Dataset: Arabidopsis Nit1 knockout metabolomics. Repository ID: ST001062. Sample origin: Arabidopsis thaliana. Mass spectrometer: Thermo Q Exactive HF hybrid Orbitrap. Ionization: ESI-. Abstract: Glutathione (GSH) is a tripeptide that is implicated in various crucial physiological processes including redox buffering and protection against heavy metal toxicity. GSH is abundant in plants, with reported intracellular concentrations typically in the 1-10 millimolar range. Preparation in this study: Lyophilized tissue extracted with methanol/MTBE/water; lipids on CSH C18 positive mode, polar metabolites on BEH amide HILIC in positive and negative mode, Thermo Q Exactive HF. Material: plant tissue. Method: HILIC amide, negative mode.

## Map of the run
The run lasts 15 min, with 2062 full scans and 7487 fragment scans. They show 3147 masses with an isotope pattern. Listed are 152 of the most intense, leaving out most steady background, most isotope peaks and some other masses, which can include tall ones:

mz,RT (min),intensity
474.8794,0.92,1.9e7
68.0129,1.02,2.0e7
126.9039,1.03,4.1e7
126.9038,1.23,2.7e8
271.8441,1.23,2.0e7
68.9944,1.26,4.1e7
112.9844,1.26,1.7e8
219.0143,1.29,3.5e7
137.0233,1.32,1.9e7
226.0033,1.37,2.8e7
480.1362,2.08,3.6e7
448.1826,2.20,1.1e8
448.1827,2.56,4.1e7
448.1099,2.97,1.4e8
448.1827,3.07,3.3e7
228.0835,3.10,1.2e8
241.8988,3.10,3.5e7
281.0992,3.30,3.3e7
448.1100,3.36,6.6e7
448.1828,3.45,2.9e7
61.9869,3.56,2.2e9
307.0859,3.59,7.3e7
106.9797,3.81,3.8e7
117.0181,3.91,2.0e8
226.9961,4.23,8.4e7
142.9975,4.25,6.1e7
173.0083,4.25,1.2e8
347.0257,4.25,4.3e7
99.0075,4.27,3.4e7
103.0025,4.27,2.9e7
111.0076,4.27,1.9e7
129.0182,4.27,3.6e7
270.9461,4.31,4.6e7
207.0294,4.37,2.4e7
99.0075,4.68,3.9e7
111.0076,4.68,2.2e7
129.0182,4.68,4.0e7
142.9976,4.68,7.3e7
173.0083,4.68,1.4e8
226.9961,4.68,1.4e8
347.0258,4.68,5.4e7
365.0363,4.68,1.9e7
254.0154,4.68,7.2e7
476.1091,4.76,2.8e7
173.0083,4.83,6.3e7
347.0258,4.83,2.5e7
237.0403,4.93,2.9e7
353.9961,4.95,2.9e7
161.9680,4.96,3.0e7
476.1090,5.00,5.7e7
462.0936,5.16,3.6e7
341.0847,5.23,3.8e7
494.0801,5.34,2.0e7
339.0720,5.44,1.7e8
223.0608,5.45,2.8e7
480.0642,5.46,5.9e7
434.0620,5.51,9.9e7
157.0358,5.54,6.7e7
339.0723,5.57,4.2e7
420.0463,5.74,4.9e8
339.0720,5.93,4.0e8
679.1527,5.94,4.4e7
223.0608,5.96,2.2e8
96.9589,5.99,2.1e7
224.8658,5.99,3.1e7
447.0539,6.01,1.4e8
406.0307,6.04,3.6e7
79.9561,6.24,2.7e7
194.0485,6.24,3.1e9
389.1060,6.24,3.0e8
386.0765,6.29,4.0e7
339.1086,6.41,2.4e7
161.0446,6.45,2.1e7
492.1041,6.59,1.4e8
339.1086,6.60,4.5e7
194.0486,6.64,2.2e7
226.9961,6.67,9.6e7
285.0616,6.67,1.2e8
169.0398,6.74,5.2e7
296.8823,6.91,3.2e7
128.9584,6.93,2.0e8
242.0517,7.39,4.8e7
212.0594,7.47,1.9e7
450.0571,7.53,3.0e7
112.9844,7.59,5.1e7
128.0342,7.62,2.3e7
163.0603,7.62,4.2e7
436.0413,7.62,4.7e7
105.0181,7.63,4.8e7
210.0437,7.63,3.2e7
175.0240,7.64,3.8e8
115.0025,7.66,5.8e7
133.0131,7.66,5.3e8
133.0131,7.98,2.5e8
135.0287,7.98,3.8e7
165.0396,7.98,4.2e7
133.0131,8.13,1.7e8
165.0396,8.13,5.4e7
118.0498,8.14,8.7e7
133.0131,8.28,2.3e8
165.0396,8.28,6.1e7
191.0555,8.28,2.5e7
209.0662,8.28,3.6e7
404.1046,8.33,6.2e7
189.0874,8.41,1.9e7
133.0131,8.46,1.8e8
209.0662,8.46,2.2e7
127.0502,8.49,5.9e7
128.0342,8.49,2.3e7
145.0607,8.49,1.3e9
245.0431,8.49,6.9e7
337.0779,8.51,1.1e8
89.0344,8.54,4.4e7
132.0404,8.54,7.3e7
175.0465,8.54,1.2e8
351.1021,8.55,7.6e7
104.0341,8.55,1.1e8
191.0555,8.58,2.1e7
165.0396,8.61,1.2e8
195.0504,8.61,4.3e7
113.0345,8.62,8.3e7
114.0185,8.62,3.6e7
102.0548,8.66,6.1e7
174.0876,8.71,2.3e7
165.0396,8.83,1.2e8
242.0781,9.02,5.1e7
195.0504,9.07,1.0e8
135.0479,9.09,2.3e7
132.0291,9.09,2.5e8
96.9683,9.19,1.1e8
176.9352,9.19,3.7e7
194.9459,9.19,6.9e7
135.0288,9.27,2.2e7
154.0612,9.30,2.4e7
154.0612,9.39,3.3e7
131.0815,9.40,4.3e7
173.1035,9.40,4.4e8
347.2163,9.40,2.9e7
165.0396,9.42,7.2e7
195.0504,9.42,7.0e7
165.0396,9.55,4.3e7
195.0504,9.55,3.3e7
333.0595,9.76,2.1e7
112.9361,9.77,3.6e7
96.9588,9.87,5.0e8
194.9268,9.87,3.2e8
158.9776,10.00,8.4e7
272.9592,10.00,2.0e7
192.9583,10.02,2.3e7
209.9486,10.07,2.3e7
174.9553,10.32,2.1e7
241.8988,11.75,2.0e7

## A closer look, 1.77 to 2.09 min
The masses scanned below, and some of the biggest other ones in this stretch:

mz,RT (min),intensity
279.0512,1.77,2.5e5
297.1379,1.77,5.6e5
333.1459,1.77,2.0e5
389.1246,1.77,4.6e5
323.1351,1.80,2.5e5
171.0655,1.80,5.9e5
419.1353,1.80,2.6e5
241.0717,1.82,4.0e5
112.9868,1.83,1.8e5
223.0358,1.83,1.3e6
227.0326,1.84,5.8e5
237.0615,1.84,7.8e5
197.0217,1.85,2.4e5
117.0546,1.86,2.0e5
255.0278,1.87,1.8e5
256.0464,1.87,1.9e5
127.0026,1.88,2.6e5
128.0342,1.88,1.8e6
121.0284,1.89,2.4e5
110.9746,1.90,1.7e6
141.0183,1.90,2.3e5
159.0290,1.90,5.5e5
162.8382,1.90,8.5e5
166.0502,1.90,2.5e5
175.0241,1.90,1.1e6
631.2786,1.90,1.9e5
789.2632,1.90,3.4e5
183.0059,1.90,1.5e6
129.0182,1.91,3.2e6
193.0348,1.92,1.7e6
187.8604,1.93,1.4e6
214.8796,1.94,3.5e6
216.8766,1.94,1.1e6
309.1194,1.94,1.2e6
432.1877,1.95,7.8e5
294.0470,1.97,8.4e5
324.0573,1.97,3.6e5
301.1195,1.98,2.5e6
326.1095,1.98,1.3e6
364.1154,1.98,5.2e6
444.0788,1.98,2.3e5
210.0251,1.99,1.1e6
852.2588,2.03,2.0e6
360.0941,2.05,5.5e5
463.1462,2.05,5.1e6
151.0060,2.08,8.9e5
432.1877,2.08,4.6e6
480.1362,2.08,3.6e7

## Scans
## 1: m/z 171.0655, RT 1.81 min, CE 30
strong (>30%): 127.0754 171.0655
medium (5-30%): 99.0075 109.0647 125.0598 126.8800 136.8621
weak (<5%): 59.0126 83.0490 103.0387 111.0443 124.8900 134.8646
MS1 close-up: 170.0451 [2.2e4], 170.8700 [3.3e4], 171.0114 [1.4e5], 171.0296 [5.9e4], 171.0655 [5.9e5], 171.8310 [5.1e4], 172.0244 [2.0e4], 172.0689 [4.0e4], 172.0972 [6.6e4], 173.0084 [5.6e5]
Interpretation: Ion formula C8H11O4-; adduct and structure open. Confidence 1.00.
Peaks:
- 171.0655: precursor
- 127.0754: C7H11O2-
- 125.0598: C7H9O2-
- 109.0647: C7H9O-
- 99.0075: C4H3O3-

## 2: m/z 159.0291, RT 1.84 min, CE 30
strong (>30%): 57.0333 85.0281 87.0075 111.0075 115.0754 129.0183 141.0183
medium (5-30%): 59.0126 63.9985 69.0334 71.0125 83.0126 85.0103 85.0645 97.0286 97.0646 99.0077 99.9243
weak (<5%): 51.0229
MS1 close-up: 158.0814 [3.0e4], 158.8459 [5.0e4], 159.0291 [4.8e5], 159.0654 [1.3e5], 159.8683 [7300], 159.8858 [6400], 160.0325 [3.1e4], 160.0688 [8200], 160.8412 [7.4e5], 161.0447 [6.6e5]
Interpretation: Ion formula probably C6H7O5-. Confidence 0.89.
Peaks:
- 141.0183: C6H5O4-
- 129.0183: C5H5O4-
- 111.0075: C5H3O3-
- 99.0077: C4H3O3-
- 97.0286: C5H5O2-
- 87.0075: C3H3O3-
- 85.0281: C4H5O2-
- 83.0126: C4H3O2-
- 71.0125: C3H3O2-
- 69.0334: C4H5O-
- 59.0126: C2H3O2-
- 57.0333: C3H5O-
- 51.0229: C4H3-

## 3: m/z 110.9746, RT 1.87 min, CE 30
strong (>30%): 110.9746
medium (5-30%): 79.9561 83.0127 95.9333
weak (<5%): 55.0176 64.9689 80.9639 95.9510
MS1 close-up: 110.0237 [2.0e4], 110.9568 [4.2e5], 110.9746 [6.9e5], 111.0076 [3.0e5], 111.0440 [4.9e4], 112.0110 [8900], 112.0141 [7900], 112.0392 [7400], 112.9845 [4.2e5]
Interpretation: Likely inorganic or metal-containing ion. Confidence 0.80. The spectrum may be mixed.

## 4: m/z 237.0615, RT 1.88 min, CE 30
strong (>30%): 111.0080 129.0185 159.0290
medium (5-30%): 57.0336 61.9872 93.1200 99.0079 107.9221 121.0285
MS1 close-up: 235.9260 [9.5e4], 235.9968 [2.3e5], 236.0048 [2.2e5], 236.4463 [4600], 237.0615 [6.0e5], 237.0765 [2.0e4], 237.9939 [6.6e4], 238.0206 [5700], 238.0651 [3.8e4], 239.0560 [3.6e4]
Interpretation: Ion formula C8H13O8-; adduct and structure open. Confidence 1.00.
Peaks:
- 159.0290: C6H7O5-
- 129.0185: C5H5O4-
- 121.0285: C7H5O2-
- 111.0080: C5H3O3-
- 99.0079: C4H3O3-
- 57.0336: C3H5O-

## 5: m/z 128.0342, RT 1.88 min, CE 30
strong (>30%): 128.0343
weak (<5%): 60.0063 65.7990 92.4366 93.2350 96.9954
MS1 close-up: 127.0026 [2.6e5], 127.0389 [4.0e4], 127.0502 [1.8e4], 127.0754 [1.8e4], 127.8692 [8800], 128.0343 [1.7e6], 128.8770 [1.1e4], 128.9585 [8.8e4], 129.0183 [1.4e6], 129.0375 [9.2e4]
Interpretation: Ion formula probably C5H6NO3-. A better scan would help confirm this.

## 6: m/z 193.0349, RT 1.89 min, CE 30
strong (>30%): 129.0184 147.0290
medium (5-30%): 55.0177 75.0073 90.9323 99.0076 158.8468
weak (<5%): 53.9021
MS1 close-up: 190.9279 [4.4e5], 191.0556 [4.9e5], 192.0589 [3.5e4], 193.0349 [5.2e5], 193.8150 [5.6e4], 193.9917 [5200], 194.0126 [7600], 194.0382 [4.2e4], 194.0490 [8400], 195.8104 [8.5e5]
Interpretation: Ion formula C6H9O7-; adduct and structure open. Confidence 1.00.
Peaks:
- 147.0290: C5H7O5-
- 129.0184: C5H5O4-
- 99.0076: C4H3O3-
- 75.0073: C2H3O3-
- 55.0177: C3H3O-

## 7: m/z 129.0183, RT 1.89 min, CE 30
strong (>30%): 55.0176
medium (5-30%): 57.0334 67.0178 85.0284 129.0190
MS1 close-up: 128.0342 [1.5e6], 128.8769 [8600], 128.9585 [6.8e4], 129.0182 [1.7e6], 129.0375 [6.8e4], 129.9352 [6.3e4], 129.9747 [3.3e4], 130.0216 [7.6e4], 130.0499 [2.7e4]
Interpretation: Ion formula C5H5O4-; adduct and structure open. Confidence 0.99.
Peaks:
- 129.0190: precursor
- 85.0284: C4H5O2-
- 67.0178: C4H3O-
- 57.0334: C3H5O-
- 55.0176: C3H3O-

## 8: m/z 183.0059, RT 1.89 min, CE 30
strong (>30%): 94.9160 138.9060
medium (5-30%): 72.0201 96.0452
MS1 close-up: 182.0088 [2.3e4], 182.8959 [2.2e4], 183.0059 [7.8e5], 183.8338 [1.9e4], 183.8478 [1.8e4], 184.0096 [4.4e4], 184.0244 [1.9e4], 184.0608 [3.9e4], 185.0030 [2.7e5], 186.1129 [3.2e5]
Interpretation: Ion formula probably C5H8ClO5-. Another ion of the same compound would help confirm this. Much of the strong signal is not assigned to this ion.

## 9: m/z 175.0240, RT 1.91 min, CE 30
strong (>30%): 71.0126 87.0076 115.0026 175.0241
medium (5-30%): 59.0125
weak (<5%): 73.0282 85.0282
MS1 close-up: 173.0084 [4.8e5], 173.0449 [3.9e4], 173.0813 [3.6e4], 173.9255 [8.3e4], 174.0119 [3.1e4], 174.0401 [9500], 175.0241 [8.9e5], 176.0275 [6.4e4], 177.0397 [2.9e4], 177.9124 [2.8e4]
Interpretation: [M-H]- of Ascorbic acid (C6H8O6); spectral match. C1(O)=C(O)C(C(O)CO)OC1=O Ambiguous: OCC(O)c1oc(O)c(O)c1O fits too.
Peaks:
- 175.0241: precursor
- 115.0026: C4H3O4-
- 87.0076: C3H3O3-
- 85.0282: C4H5O2-
- 73.0282: C3H5O2-
- 71.0126: C3H3O2-
- 59.0125: C2H3O2-

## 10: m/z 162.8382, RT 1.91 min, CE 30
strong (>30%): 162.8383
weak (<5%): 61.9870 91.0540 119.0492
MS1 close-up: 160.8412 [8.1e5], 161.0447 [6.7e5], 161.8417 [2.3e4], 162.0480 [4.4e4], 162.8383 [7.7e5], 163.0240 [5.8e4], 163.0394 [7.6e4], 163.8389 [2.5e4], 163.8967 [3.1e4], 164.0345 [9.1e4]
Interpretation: Likely inorganic or metal-containing ion. A better scan would help confirm this. Confidence 0.78.

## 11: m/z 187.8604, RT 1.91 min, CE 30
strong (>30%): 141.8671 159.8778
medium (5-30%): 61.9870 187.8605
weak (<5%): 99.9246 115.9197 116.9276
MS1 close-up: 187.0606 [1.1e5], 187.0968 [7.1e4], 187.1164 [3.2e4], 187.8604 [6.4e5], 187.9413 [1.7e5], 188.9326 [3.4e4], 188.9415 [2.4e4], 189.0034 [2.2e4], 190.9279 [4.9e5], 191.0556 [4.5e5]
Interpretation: Likely inorganic or metal-containing ion. Confidence 0.80.

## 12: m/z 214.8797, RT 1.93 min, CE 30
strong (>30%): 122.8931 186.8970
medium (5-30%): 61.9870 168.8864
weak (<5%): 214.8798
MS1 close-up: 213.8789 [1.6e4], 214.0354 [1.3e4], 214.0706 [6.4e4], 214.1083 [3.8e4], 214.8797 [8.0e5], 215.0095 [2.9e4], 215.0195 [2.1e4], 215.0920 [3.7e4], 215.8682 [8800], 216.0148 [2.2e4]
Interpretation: Likely inorganic or metal-containing ion. Confidence 0.80.

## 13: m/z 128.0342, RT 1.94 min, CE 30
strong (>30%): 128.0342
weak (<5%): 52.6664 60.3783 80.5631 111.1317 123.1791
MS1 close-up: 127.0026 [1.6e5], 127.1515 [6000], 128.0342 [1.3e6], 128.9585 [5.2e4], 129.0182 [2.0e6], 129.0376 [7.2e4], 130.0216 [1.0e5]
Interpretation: Ion formula C5H6NO3-; adduct and structure open. A better scan would help confirm this.

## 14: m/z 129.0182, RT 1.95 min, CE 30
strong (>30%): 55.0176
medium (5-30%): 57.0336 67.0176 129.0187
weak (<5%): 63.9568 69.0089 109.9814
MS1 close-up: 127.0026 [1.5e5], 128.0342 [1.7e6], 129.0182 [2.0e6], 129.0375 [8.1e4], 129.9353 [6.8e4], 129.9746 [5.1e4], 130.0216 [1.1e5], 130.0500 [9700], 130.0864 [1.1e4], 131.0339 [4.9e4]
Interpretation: Ion formula C5H5O4-; adduct and structure open. Confidence 0.99.
Peaks:
- 129.0187: precursor
- 67.0176: C4H3O-
- 57.0336: C3H5O-
- 55.0176: C3H3O-

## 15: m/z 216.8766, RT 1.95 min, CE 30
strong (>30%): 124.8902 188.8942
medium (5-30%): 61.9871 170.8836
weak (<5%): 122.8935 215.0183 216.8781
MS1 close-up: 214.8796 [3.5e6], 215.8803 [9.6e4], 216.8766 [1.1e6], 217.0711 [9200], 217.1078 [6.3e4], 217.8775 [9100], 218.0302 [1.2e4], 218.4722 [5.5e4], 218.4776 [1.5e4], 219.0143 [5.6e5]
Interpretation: Likely inorganic or metal-containing ion. Confidence 0.80.

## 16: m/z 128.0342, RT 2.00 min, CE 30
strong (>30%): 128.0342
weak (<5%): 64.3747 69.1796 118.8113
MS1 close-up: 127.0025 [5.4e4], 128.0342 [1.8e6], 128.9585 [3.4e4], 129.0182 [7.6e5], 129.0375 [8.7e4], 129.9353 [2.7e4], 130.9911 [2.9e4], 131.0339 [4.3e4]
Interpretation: Ion formula C5H6NO3-; adduct and structure open. A better scan would help confirm this.

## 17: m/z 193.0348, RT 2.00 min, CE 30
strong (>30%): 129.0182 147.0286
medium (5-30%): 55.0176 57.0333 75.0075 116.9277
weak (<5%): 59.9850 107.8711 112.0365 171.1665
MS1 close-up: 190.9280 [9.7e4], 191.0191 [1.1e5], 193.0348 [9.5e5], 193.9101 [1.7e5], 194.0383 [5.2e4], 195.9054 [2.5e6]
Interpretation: Ion formula C6H9O7-; adduct and structure open. Confidence 1.00.
Peaks:
- 147.0286: C5H7O5-
- 129.0182: C5H5O4-
- 75.0075: C2H3O3-
- 57.0333: C3H5O-
- 55.0176: C3H3O-

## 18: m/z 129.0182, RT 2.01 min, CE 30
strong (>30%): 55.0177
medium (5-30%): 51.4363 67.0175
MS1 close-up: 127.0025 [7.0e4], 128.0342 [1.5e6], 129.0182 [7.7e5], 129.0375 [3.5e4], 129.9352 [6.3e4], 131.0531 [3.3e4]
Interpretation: Ion formula C5H5O4-; adduct and structure open. Confidence 0.99.
Peaks:
- 67.0175: C4H3O-
- 55.0177: C3H3O-

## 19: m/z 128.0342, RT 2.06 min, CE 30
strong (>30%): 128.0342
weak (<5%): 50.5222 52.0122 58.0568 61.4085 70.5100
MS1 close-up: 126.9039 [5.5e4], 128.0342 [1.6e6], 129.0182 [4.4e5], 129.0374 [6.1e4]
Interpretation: Ion formula probably C5H6NO3-. A better scan would help confirm this.

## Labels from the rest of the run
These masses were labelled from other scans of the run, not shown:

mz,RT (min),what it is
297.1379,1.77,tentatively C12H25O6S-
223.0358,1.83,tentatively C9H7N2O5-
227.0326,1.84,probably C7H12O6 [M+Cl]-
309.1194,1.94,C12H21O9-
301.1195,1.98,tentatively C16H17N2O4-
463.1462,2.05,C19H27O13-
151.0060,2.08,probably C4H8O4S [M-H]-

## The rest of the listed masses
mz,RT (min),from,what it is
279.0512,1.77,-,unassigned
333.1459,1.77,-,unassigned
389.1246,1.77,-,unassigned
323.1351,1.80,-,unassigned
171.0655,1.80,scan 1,C8H11O4-
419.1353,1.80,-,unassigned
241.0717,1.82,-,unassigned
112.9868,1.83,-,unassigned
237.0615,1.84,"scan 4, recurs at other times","C8H13O8- (perhaps background, or a peak's tail)"
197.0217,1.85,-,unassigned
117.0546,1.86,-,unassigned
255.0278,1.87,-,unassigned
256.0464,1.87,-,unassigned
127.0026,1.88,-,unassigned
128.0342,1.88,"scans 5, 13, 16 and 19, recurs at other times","tentatively C5H6NO3- (perhaps background, or a peak's tail)"
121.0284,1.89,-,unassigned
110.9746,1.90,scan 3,probably an inorganic or metal-containing ion
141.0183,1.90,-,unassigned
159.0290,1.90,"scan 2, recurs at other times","tentatively C6H7O5- (perhaps background, or a peak's tail)"
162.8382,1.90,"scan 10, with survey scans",probably an isotope peak of 160.8411
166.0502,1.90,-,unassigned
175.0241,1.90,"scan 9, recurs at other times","putatively Ascorbic acid or an isomer, C6H8O6 [M-H]- (perhaps background, or a peak's tail)"
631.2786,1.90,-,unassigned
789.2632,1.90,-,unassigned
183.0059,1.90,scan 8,tentatively C5H8ClO5- (the spectrum may be mixed)
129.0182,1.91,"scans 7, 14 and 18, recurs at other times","C5H5O4- (perhaps background, or a peak's tail)"
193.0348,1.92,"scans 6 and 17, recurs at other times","C6H9O7- (perhaps background, or a peak's tail)"
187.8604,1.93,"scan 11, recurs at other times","probably an inorganic or metal-containing ion (perhaps background, or a peak's tail)"
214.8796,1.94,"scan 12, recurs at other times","probably an inorganic or metal-containing ion (perhaps background, or a peak's tail)"
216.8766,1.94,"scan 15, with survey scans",probably an isotope peak of 214.8796
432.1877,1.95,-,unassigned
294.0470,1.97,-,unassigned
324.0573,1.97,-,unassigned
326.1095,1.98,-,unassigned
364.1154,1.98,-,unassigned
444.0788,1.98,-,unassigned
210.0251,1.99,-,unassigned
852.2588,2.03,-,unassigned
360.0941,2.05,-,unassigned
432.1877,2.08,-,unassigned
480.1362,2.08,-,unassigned